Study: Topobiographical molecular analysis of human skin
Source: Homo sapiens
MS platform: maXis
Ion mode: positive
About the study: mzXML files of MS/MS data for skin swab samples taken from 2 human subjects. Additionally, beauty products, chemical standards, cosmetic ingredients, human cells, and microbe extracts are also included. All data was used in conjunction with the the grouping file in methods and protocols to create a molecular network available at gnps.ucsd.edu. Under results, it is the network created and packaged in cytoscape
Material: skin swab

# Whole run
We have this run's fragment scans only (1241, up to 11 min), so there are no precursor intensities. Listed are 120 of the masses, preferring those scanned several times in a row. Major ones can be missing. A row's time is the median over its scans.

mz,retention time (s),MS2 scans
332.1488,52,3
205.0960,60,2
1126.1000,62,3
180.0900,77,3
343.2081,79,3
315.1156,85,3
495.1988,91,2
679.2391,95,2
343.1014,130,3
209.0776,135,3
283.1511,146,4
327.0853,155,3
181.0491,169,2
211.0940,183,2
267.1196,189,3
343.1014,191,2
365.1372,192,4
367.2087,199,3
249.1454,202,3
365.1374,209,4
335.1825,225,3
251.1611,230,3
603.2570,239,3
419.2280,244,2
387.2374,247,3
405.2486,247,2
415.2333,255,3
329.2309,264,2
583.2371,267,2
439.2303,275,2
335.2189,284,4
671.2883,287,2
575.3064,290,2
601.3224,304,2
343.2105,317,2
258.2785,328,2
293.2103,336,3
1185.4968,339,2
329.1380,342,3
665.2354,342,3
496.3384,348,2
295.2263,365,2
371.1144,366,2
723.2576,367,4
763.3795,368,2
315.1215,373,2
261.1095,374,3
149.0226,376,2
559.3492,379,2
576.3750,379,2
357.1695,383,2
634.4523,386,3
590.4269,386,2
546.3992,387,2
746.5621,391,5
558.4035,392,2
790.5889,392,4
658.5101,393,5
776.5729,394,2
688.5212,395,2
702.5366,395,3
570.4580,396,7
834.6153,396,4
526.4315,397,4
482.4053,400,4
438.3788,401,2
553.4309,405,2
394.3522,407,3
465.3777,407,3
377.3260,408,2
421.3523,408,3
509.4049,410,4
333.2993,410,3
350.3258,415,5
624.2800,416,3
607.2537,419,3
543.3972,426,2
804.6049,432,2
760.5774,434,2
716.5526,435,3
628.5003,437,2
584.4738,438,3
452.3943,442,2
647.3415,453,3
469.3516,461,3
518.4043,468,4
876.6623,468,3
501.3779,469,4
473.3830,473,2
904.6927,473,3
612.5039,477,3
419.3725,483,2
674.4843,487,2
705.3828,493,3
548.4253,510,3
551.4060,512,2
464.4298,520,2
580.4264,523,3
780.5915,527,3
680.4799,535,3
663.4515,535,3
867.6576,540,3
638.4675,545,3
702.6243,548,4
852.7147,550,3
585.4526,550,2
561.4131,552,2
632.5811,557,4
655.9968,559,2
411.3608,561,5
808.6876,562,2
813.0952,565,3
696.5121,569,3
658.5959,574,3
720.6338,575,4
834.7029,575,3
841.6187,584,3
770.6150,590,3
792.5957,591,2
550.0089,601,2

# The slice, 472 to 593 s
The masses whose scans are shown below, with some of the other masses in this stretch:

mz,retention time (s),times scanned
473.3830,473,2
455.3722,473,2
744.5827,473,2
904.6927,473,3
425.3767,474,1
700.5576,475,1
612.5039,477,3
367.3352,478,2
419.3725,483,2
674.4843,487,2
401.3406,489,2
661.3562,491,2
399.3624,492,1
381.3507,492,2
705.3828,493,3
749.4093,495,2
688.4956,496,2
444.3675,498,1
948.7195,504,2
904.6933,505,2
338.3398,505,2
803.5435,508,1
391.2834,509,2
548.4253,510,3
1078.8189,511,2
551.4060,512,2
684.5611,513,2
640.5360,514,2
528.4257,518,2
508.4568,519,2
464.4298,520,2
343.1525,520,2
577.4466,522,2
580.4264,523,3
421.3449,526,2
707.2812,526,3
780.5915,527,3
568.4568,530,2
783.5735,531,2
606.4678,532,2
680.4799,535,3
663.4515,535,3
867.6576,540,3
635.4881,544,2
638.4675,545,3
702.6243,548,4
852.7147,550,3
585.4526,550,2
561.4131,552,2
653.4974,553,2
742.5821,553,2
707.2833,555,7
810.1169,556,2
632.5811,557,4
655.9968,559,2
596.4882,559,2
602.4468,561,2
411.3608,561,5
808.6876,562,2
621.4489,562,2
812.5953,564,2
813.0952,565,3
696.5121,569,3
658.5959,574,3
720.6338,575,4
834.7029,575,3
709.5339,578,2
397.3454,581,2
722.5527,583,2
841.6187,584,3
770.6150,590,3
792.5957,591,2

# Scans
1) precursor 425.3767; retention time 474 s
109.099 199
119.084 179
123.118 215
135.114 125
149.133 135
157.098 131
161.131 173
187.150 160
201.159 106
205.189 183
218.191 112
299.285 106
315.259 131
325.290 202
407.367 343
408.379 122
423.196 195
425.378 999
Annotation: Ion formula C30H49O+; adduct and structure open.
Fragment ions: 109.099: C8H13+; 119.084: C9H11+; 123.118: C9H15+; 135.114: C10H15+; 149.133: C11H17+; 161.131: C12H17+; 325.290: C24H37+; 407.367: C30H47+ (loss of H2O); 425.378: precursor
Structure candidates, most likely first: Protopanaxadiol, CC(C)=CCCC(C)(O)C1CCC2(C)C1C(O)CC1C3(C)CCC(O)C(C)(C)C3CCC12C as [M+H-2H2O]+, p=4%; CC(C)=CCCC(C)C1CCC2(C)C3=CC=C4C(C)(C)C(O)CCC4(C)C3CCC12C as [M+H]+, p=4%; CC(C)=CCCC(C)C1CCC2(C)C3CCC4C(=CCC(O)C4(C)C)CC3=CCC12C as [M+H]+, p=3%; other, p=89%

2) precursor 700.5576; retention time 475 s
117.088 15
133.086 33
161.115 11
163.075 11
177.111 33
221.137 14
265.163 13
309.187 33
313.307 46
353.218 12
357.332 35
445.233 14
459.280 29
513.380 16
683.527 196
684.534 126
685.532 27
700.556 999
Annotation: Ion C36H78NO11+, likely [M+NH4]+ of C36H74O11; structure open.
Fragment ions: 133.086: C6H13O3+; 161.115: C8H17O3+; 163.075: C10H11O2+; 177.111: C8H17O4+; 221.137: C10H21O5+; 265.163: C12H25O6+; 309.187: C14H29O7+; 313.307: C20H41O2+; 357.332: C22H45O3+; 459.280: C20H43O11+; 683.527: C36H75O11+ (loss of NH3); 700.556: precursor
Structure candidates for C36H74O11 [M+NH4]+, most likely first: CCCCCCCCCCCCCCCCOCCOCCOCCOCCOCCOCCOCCOCCOCCOCCO, p=48%; other, p=52%

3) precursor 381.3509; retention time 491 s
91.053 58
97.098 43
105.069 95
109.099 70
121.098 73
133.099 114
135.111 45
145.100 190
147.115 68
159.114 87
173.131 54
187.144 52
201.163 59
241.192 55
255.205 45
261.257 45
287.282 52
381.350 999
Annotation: Ion formula probably C28H45+.
Fragment ions: 91.053: C7H7+; 105.069: C8H9+; 133.099: C10H13+; 145.100: C11H13+; 147.115: C11H15+; 159.114: C12H15+; 173.131: C13H17+; 201.163: C15H21+; 241.192: C18H25+; 261.257: C19H33+; 381.350: precursor
Structure candidates for C28H44 [M+H]+, most likely first: C=C(CCC(C)C1CCC2C3CC=C4C=CCCC4(C)C3CCC12C)C(C)C, p=14%; CC(C)C(C)C=CC(C)C1CCC2C3=CCC4CC=CCC4(C)C3CCC21C, p=11%; CC(C)CC=CC(C)C1CCC2C3=CC=C4CC(C)CCC4(C)C3CCC21C, p=6%; other, p=69%

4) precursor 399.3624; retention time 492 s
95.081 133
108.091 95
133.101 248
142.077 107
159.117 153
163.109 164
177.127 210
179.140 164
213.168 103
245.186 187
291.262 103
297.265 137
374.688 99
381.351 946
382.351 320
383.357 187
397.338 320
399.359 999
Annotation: Ion formula probably C28H47O+.
Fragment ions: 133.101: C10H13+; 159.117: C12H15+; 163.109: C11H15O+; 177.127: C12H17O+; 245.186: C17H25O+; 381.351: C28H45+ (loss of H2O); 399.359: precursor
Structure candidates for C28H46O [M+H]+, most likely first: fecosterol, C=C(CCC(C)C1CCC2C3=C(CCC21C)C1(C)CCC(O)CC1CC3)C(C)C, p=21%; episterol, C=C(CCC(C)C1CCC2C3=CCC4CC(O)CCC4(C)C3CCC21C)C(C)C, p=8%; 4alpha-methylzymosterol, CC(C)=CCCC(C)C1CCC2C3=C(CCC21C)C1(C)CCC(O)C(C)C1CC3, p=5%; 22-Dihydroergocalciferol, C=C1CCC(O)CC1=CC=C1CCCC2(C)C1CCC2C(C)CCC(C)C(C)C, p=5%; CCC(C)CCCC(C)C1CCC2C3=CCC4CC(=O)CCC4(C)C3CCC21C, p=4%; other, p=57%

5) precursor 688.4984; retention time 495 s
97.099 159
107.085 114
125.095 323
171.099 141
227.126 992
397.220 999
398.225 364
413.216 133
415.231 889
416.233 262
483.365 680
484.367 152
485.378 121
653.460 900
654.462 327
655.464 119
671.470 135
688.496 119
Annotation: Ion formula C37H70NO10+; adduct and structure open.
Fragment ions: 97.099: C7H13+; 107.085: C8H11+; 125.095: C8H13O+; 171.099: C9H15O3+; 227.126: C12H19O4+; 415.231: C21H35O8+; 483.365: C28H51O6+; 485.378: C28H53O6+; 653.460: C37H65O9+ (loss of H2O + NH3); 671.470: C37H67O10+ (loss of NH3); 688.496: precursor

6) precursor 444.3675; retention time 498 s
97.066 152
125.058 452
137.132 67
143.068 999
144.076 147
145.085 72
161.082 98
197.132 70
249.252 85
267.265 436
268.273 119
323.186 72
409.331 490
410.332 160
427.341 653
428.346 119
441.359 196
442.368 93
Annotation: Ion C25H50NO5+, likely [M+NH4]+ of C25H46O5; structure open. Likely class: Fatty Acyls. A better scan would help confirm this.
Fragment ions: 125.058: C7H9O2+; 137.132: C10H17+; 143.068: C7H11O3+; 145.085: C7H13O3+; 197.132: C15H17+; 267.265: C18H35O+; 409.331: C25H45O4+ (loss of H2O + NH3); 427.341: C25H47O5+ (loss of NH3)

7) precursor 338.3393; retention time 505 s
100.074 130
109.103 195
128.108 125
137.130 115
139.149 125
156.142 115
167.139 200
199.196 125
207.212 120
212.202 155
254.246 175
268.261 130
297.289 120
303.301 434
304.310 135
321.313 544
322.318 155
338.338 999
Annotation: Tentatively the lipid FA 22:1 amide (C22H43NO, [M+H]+).
Fragment ions: 100.074: C5H10NO+; 128.108: C7H14NO+; 137.130: C10H17+; 139.149: C10H19+; 207.212: C15H27+; 254.246: C16H32NO+ (loss of C6H12); 268.261: C17H34NO+ (loss of C5H10); 303.301: C22H39+ (loss of H2O + NH3); 321.313: C22H41O+ (loss of NH3); 338.338: precursor

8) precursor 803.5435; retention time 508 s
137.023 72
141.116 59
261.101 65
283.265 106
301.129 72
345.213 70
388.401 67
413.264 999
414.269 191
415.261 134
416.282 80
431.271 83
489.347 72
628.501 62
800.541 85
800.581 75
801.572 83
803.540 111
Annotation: Ion formula C48H76NaO8+; adduct and structure open.
Fragment ions: 137.023: C7H5O3+; 301.129: C14H21O7+; 489.347: C28H50NaO5+; 803.540: precursor

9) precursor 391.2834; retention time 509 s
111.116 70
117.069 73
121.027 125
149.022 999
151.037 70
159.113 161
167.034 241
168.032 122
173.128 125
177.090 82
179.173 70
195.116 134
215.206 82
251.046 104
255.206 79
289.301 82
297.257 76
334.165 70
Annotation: Ion C24H39O4+, likely [M+H]+ of C24H38O4; structure open. Likely class: Benzene and substituted derivatives.
Fragment ions: 111.116: C8H15+; 117.069: C9H9+; 121.027: C7H5O2+; 149.022: C8H5O3+; 151.037: C8H7O3+; 167.034: C8H7O4+; 177.090: C11H13O2+; 195.116: C15H15+; 255.206: C19H27+; 297.257: C22H33+ (loss of C2H6O4)
Structure candidates for C24H38O4 [M+H]+, most likely first: bis(6-methylheptan-3-yl) benzene-1,2-dicarboxylate, CCC(CCC(C)C)OC(=O)c1ccccc1C(=O)OC(CC)CCC(C)C, p=4%; bis(6-methylheptan-2-yl) benzene-1,2-dicarboxylate, CC(C)CCCC(C)OC(=O)c1ccccc1C(=O)OC(C)CCCC(C)C, p=3%; CCCCCCC(C)OC(=O)c1ccccc1C(=O)OC(C)CCCCCC, p=3%; other, p=90%

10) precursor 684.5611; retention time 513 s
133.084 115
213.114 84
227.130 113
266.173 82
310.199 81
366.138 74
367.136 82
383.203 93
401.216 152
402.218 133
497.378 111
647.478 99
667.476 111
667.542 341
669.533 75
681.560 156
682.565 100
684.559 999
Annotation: Ion formula probably C36H78NO10+. The call may need more than this one scan.

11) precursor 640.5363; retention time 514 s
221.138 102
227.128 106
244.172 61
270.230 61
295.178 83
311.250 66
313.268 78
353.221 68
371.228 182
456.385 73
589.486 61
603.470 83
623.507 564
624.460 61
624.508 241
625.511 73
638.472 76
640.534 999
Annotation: Ion formula probably C34H74NO9+. A better scan would help confirm this.
Fragment ions: 227.128: C12H19O4+; 371.228: C16H35O9+; 623.507: C34H71O9+ (loss of NH3); 640.534: precursor

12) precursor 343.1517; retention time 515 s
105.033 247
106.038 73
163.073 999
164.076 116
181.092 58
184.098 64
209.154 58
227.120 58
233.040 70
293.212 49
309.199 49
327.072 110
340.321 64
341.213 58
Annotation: Tentatively Di(propylene glycol) dibenzoate, CC(COCC(C)OC(=O)c1ccccc1)OC(=O)c1ccccc1 (C20H22O5, [M+H]+). A better scan would help confirm this.
Fragment ions: 105.033: C7H5O+; 163.073: C10H11O2+
Structure candidates for C20H22O5 [M+H]+, most likely first: Di(propylene glycol) dibenzoate, CC(COCC(C)OC(=O)c1ccccc1)OC(=O)c1ccccc1, p=56%; 3-(3-benzoyloxypropoxy)propyl benzoate, O=C(OCCCOCCCOC(=O)c1ccccc1)c1ccccc1, p=10%; 2-(2-benzoyloxypropoxy)propyl benzoate, CC(COC(=O)c1ccccc1)OCC(C)OC(=O)c1ccccc1, p=8%; 3-(2-benzoyloxypropoxy)propyl benzoate, CC(COCCCOC(=O)c1ccccc1)OC(=O)c1ccccc1, p=3%; other, p=23%

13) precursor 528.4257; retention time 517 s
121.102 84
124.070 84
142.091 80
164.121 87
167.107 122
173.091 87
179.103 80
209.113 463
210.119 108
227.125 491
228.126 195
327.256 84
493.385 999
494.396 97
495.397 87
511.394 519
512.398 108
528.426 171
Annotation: Ion formula probably C30H58NO6+. This ion alone may not settle the call.
Fragment ions: 167.107: C10H15O2+; 227.125: C12H19O4+; 493.385: C30H53O5+ (loss of H2O + NH3); 511.394: C30H55O6+ (loss of NH3); 528.426: precursor

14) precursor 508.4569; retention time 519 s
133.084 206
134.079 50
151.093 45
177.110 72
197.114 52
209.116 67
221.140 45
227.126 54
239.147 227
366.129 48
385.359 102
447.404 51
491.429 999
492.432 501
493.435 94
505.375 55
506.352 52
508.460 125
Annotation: Tentatively 2-[2-[2-[2-(2-octadecoxyethoxy)ethoxy]ethoxy]ethoxy]ethanol, CCCCCCCCCCCCCCCCCCOCCOCCOCCOCCOCCO or a related isomer (C28H58O6, [M+NH4]+). A better scan would help confirm this.
Fragment ions: 197.114: C11H17O3+; 239.147: C10H23O6+; 447.404: C26H55O5+ (loss of C2H7NO); 491.429: C28H59O6+ (loss of NH3); 508.460: precursor
Structure candidates for C28H58O6 [M+NH4]+, most likely first: 2-[2-[2-[2-(2-octadecoxyethoxy)ethoxy]ethoxy]ethoxy]ethanol, CCCCCCCCCCCCCCCCCCOCCOCCOCCOCCOCCO, p=40%; other, p=60%

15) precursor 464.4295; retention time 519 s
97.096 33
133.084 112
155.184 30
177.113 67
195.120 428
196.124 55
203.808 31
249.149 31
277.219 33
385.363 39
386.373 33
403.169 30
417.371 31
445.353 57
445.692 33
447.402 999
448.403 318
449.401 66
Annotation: Tentatively 2-[2-[2-(2-octadecoxyethoxy)ethoxy]ethoxy]ethanol, CCCCCCCCCCCCCCCCCCOCCOCCOCCOCCO or a related isomer (C26H54O5, [M+NH4]+).
Fragment ions: 195.120: C8H19O5+; 447.402: C26H55O5+ (loss of NH3)

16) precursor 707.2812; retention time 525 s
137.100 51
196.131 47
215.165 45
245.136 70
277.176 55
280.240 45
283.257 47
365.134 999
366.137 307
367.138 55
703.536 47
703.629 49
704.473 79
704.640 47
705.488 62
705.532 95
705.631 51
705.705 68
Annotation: Tentatively Di(propylene glycol) dibenzoate, CC(COCC(C)OC(=O)c1ccccc1)OC(=O)c1ccccc1 (C20H22O5, [2M+Na]+). This ion alone may not settle the call.
Fragment ions: 215.165: C12H23O3+

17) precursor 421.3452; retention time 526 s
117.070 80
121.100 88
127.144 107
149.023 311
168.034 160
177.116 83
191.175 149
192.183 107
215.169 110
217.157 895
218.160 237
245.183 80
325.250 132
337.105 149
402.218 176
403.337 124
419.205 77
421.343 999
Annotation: Ion formula probably C30H45O+. A better scan would help confirm this.

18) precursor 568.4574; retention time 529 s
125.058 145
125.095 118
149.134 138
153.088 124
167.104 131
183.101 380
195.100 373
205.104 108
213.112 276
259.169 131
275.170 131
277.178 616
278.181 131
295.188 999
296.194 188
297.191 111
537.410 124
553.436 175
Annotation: Ion formula probably C33H62NO6+.
Fragment ions: 125.058: C7H9O2+; 125.095: C8H13O+; 167.104: C10H15O2+; 183.101: C10H15O3+; 195.100: C11H15O3+; 205.104: C9H17O5+; 213.112: C11H17O4+; 259.169: C17H23O2+; 277.178: C17H25O3+; 295.188: C17H27O4+; 537.410: C32H57O6+ (loss of CH5N)

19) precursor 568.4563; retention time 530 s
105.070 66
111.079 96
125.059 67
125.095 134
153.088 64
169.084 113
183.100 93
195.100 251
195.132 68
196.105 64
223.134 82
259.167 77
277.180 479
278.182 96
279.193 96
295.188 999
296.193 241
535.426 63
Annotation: Ion C33H62NO6+, likely [M+NH4]+ of C33H58O6; structure open.
Fragment ions: 105.070: C8H9+; 111.079: C7H11O+; 125.059: C7H9O2+; 125.095: C8H13O+; 169.084: C9H13O3+; 183.100: C10H15O3+; 195.100: C11H15O3+; 259.167: C17H23O2+; 277.180: C17H25O3+; 279.193: C17H27O3+; 295.188: C17H27O4+

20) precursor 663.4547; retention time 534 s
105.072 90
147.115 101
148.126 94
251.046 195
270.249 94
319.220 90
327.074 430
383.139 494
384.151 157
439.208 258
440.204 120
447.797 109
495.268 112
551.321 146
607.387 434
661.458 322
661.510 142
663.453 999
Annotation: Ion formula probably C42H64O4P+. Likely class: Organic phosphoric acids and derivatives.
Fragment ions: 147.115: C11H15+; 327.074: C18H16O4P+; 383.139: C22H24O4P+; 495.268: C30H40O4P+; 551.321: C34H48O4P+; 607.387: C38H56O4P+ (loss of C4H8); 663.453: precursor
Structure candidates for C42H63O4P [M+H]+, most likely first: Tris(2,4-di-tert-butylphenyl)phosphate, CC(C)(C)c1ccc(OP(=O)(Oc2ccc(C(C)(C)C)cc2C(C)(C)C)Oc2ccc(C(C)(C)C)cc2C(C)(C)C)c(C(C)(C)C)c1, p=15%; tris[3,5-di(butan-2-yl)phenyl] phosphate, CCC(C)c1cc(OP(=O)(Oc2cc(C(C)CC)cc(C(C)CC)c2)Oc2cc(C(C)CC)cc(C(C)CC)c2)cc(C(C)CC)c1, p=3%; other, p=82%

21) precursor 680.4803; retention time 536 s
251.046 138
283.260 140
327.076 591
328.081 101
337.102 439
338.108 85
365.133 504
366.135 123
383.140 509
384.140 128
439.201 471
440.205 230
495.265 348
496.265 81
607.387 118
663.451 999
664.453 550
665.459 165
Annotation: Likely Tris(2,4-di-tert-butylphenyl)phosphate, CC(C)(C)c1ccc(OP(=O)(Oc2ccc(C(C)(C)C)cc2C(C)(C)C)Oc2ccc(C(C)(C)C)cc2C(C)(C)C)c(C(C)(C)C)c1 (C42H63O4P, [M+NH4]+).
Fragment ions: 383.140: C22H24O4P+; 439.201: C26H32O4P+; 495.265: C30H40O4P+; 607.387: C38H56O4P+ (loss of C4H11N); 663.451: C42H64O4P+ (loss of NH3)
Structure candidates for C42H63O4P [M+NH4]+, most likely first: Tris(2,4-di-tert-butylphenyl)phosphate, CC(C)(C)c1ccc(OP(=O)(Oc2ccc(C(C)(C)C)cc2C(C)(C)C)Oc2ccc(C(C)(C)C)cc2C(C)(C)C)c(C(C)(C)C)c1, p=82%; other, p=18%

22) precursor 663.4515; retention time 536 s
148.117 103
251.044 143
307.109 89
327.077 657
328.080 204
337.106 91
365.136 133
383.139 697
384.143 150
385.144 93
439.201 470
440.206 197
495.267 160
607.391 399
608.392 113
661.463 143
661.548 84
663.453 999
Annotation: Elutes with scan 21, and together they fit one molecule, C42H63O4P, as [M+NH4]+ there and [M+H]+ here. Tentatively Tris(2,4-di-tert-butylphenyl)phosphate, CC(C)(C)c1ccc(OP(=O)(Oc2ccc(C(C)(C)C)cc2C(C)(C)C)Oc2ccc(C(C)(C)C)cc2C(C)(C)C)c(C(C)(C)C)c1 (C42H63O4P, [M+H]+).
Fragment ions: 251.044: C12H12O4P+; 383.139: C22H24O4P+; 439.201: C26H32O4P+; 495.267: C30H40O4P+; 607.391: C38H56O4P+ (loss of C4H8); 663.453: precursor
Structure candidates for C42H63O4P [M+H]+, most likely first: Tris(2,4-di-tert-butylphenyl)phosphate, CC(C)(C)c1ccc(OP(=O)(Oc2ccc(C(C)(C)C)cc2C(C)(C)C)Oc2ccc(C(C)(C)C)cc2C(C)(C)C)c(C(C)(C)C)c1, p=70%; other, p=30%

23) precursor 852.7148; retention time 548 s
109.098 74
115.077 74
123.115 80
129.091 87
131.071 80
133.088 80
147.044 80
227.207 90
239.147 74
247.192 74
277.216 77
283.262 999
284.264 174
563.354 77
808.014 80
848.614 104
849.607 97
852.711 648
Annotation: Ion formula probably C54H94NO6+.
Fragment ions: 123.115: C9H15+; 129.091: C7H13O2+; 131.071: C6H11O3+; 147.044: C9H7O2+; 239.147: C10H23O6+; 277.216: C18H29O2+; 283.262: C18H35O2+; 852.711: precursor

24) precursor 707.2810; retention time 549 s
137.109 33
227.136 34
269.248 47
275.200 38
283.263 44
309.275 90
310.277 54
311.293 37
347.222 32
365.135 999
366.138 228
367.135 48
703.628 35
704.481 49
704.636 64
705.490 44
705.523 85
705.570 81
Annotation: Tentatively Di(propylene glycol) dibenzoate, CC(COCC(C)OC(=O)c1ccccc1)OC(=O)c1ccccc1 (C20H22O5, [2M+Na]+). Likely class: Benzene and substituted derivatives. This ion alone may not settle the call.
Fragment ions: 269.248: C17H33O2+

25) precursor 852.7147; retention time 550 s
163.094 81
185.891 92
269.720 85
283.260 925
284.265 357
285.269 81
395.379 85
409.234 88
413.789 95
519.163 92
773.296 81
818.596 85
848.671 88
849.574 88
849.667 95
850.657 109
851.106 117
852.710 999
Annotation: Ion formula probably C54H94NO6+.
Fragment ions: 163.094: C7H15O4+; 283.260: C18H35O2+; 409.234: C26H33O4+; 852.710: precursor

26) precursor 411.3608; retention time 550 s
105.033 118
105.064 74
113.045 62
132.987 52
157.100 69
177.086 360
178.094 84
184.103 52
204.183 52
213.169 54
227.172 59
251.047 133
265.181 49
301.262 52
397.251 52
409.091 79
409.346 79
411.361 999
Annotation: Ion formula probably C29H47O+. This ion alone may not settle the call.

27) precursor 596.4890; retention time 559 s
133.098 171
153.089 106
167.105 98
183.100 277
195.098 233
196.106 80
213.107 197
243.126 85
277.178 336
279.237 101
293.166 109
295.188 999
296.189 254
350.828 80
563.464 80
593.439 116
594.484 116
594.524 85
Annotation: Ion C35H66NO6+, likely [M+NH4]+ of C35H62O6; structure open. A better scan would help confirm this.
Fragment ions: 153.089: C9H13O2+; 167.105: C10H15O2+; 183.100: C10H15O3+; 195.098: C11H15O3+; 277.178: C17H25O3+; 295.188: C17H27O4+

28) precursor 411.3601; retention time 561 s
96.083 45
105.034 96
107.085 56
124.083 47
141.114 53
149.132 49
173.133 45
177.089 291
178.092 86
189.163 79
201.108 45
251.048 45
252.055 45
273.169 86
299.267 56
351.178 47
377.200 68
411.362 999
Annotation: Ion formula probably C29H47O+. This ion alone may not settle the call.

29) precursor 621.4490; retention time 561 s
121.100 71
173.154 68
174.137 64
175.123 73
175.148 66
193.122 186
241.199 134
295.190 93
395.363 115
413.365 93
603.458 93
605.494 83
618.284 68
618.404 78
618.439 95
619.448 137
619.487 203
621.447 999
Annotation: Ion formula probably C38H62NaO5+. This ion alone may not settle the call.

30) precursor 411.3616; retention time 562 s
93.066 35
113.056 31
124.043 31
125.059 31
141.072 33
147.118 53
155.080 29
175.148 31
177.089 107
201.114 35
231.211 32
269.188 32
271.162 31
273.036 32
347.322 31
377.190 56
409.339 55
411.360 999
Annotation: Ion formula probably C29H47O+. Possibly formed in the source.

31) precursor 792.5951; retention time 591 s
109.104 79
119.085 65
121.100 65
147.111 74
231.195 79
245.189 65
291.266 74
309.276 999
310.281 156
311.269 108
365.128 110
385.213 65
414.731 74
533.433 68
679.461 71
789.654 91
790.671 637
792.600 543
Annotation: [M+Na]+ of HexCer 38:2;O3, C44H83NO9. This ion alone may not settle the call.
Fragment ions: 119.085: C9H11+; 121.100: C9H13+; 231.195: C13H27O3+; 533.433: C30H61O7+; 792.600: precursor

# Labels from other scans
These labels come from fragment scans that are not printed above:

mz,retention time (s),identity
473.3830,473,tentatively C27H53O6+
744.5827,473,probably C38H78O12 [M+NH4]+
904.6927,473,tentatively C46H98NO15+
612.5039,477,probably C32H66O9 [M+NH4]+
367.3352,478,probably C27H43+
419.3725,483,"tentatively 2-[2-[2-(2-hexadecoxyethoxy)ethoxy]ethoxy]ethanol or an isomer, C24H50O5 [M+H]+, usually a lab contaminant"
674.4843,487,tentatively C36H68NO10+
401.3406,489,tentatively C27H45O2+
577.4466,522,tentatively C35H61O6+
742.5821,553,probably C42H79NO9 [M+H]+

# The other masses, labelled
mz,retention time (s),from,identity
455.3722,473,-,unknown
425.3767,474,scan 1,C30H49O+
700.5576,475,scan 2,probably C36H74O11 [M+NH4]+
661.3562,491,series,"likely a PEG-type polymer or detergent, one of a series 44.026 Da apart in neutral mass"
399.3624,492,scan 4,tentatively C28H47O+
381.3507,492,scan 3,tentatively C28H45+
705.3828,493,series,"likely a PEG-type polymer or detergent, one of a series 44.026 Da apart in neutral mass"
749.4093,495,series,"likely a PEG-type polymer or detergent, one of a series 44.026 Da apart in neutral mass"
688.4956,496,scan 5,C37H70NO10+
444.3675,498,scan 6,probably C25H46O5 [M+NH4]+
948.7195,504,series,"likely a PEG-type polymer or detergent, one of a series 44.026 Da apart in neutral mass"
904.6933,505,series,"likely a PEG-type polymer or detergent, one of a series 44.026 Da apart in neutral mass"
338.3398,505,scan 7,"tentatively FA 22:1 amide, C22H43NO [M+H]+, usually a lab contaminant"
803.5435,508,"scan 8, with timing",probably [2M+Na]+ of the molecule that gives 391.2834 (C24H38O4)
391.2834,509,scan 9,probably C24H38O4 [M+H]+
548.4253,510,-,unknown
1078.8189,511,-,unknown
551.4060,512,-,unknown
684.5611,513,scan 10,"tentatively C36H78NO10+, in a PEG-type series, so probably a contaminant"
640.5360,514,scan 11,"tentatively C34H74NO9+, in a PEG-type series, so probably a contaminant"
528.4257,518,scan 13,tentatively C30H58NO6+
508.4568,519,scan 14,"tentatively 2-[2-[2-[2-(2-octadecoxyethoxy)ethoxy]ethoxy]ethoxy]ethanol or an isomer, C28H58O6 [M+NH4]+, usually a lab contaminant"
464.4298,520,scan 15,"tentatively 2-[2-[2-(2-octadecoxyethoxy)ethoxy]ethoxy]ethanol or an isomer, C26H54O5 [M+NH4]+, usually a lab contaminant"
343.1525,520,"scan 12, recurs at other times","tentatively Di(propylene glycol) dibenzoate, C20H22O5 [M+H]+, usually a lab contaminant (perhaps background, or a peak's tail)"
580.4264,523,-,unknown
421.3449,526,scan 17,tentatively C30H45O+
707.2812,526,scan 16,"tentatively Di(propylene glycol) dibenzoate, C20H22O5 [2M+Na]+, usually a lab contaminant"
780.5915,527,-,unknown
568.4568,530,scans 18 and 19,probably C33H58O6 [M+NH4]+
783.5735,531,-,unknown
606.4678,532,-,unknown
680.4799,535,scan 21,"likely Tris(2,4-di-tert-butylphenyl)phosphate, C42H63O4P [M+NH4]+, usually a lab contaminant"
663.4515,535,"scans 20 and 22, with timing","probably [M+H]+ of the molecule that gives 680.4799 (likely Tris(2,4-di-tert-butylphenyl)phosphate), usually a lab contaminant"
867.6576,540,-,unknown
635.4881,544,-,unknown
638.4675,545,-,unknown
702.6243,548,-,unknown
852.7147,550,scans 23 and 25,tentatively C54H94NO6+
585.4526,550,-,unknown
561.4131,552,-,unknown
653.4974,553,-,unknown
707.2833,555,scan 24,"tentatively Di(propylene glycol) dibenzoate, C20H22O5 [2M+Na]+, usually a lab contaminant"
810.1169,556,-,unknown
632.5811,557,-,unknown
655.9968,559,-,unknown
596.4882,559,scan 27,probably C35H62O6 [M+NH4]+
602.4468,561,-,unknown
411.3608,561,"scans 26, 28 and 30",tentatively C29H47O+
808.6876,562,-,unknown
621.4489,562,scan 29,tentatively C38H62NaO5+
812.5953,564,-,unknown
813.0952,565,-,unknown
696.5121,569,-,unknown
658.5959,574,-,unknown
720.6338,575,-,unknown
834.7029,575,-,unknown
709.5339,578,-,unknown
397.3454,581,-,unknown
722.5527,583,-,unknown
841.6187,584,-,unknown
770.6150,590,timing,probably [M+H]+ of the molecule that gives 792.5957 (likely HexCer 38:2;O3)
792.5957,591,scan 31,"likely HexCer 38:2;O3, C44H83NO9 [M+Na]+"

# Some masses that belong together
- At 509 s, 2 masses probably come from one molecule, C24H38O4: 391.2834 [M+H]+ and 803.5435 [2M+Na]+.
- At 535 s, 2 masses probably come from one molecule, likely Tris(2,4-di-tert-butylphenyl)phosphate (C42H63O4P), usually a lab contaminant: 680.4799 [M+NH4]+ and 663.4515 [M+H]+.
- At 591 s, 2 masses probably come from one molecule, likely HexCer 38:2;O3 (C44H83NO9): 792.5957 [M+Na]+ and 770.6150 [M+H]+.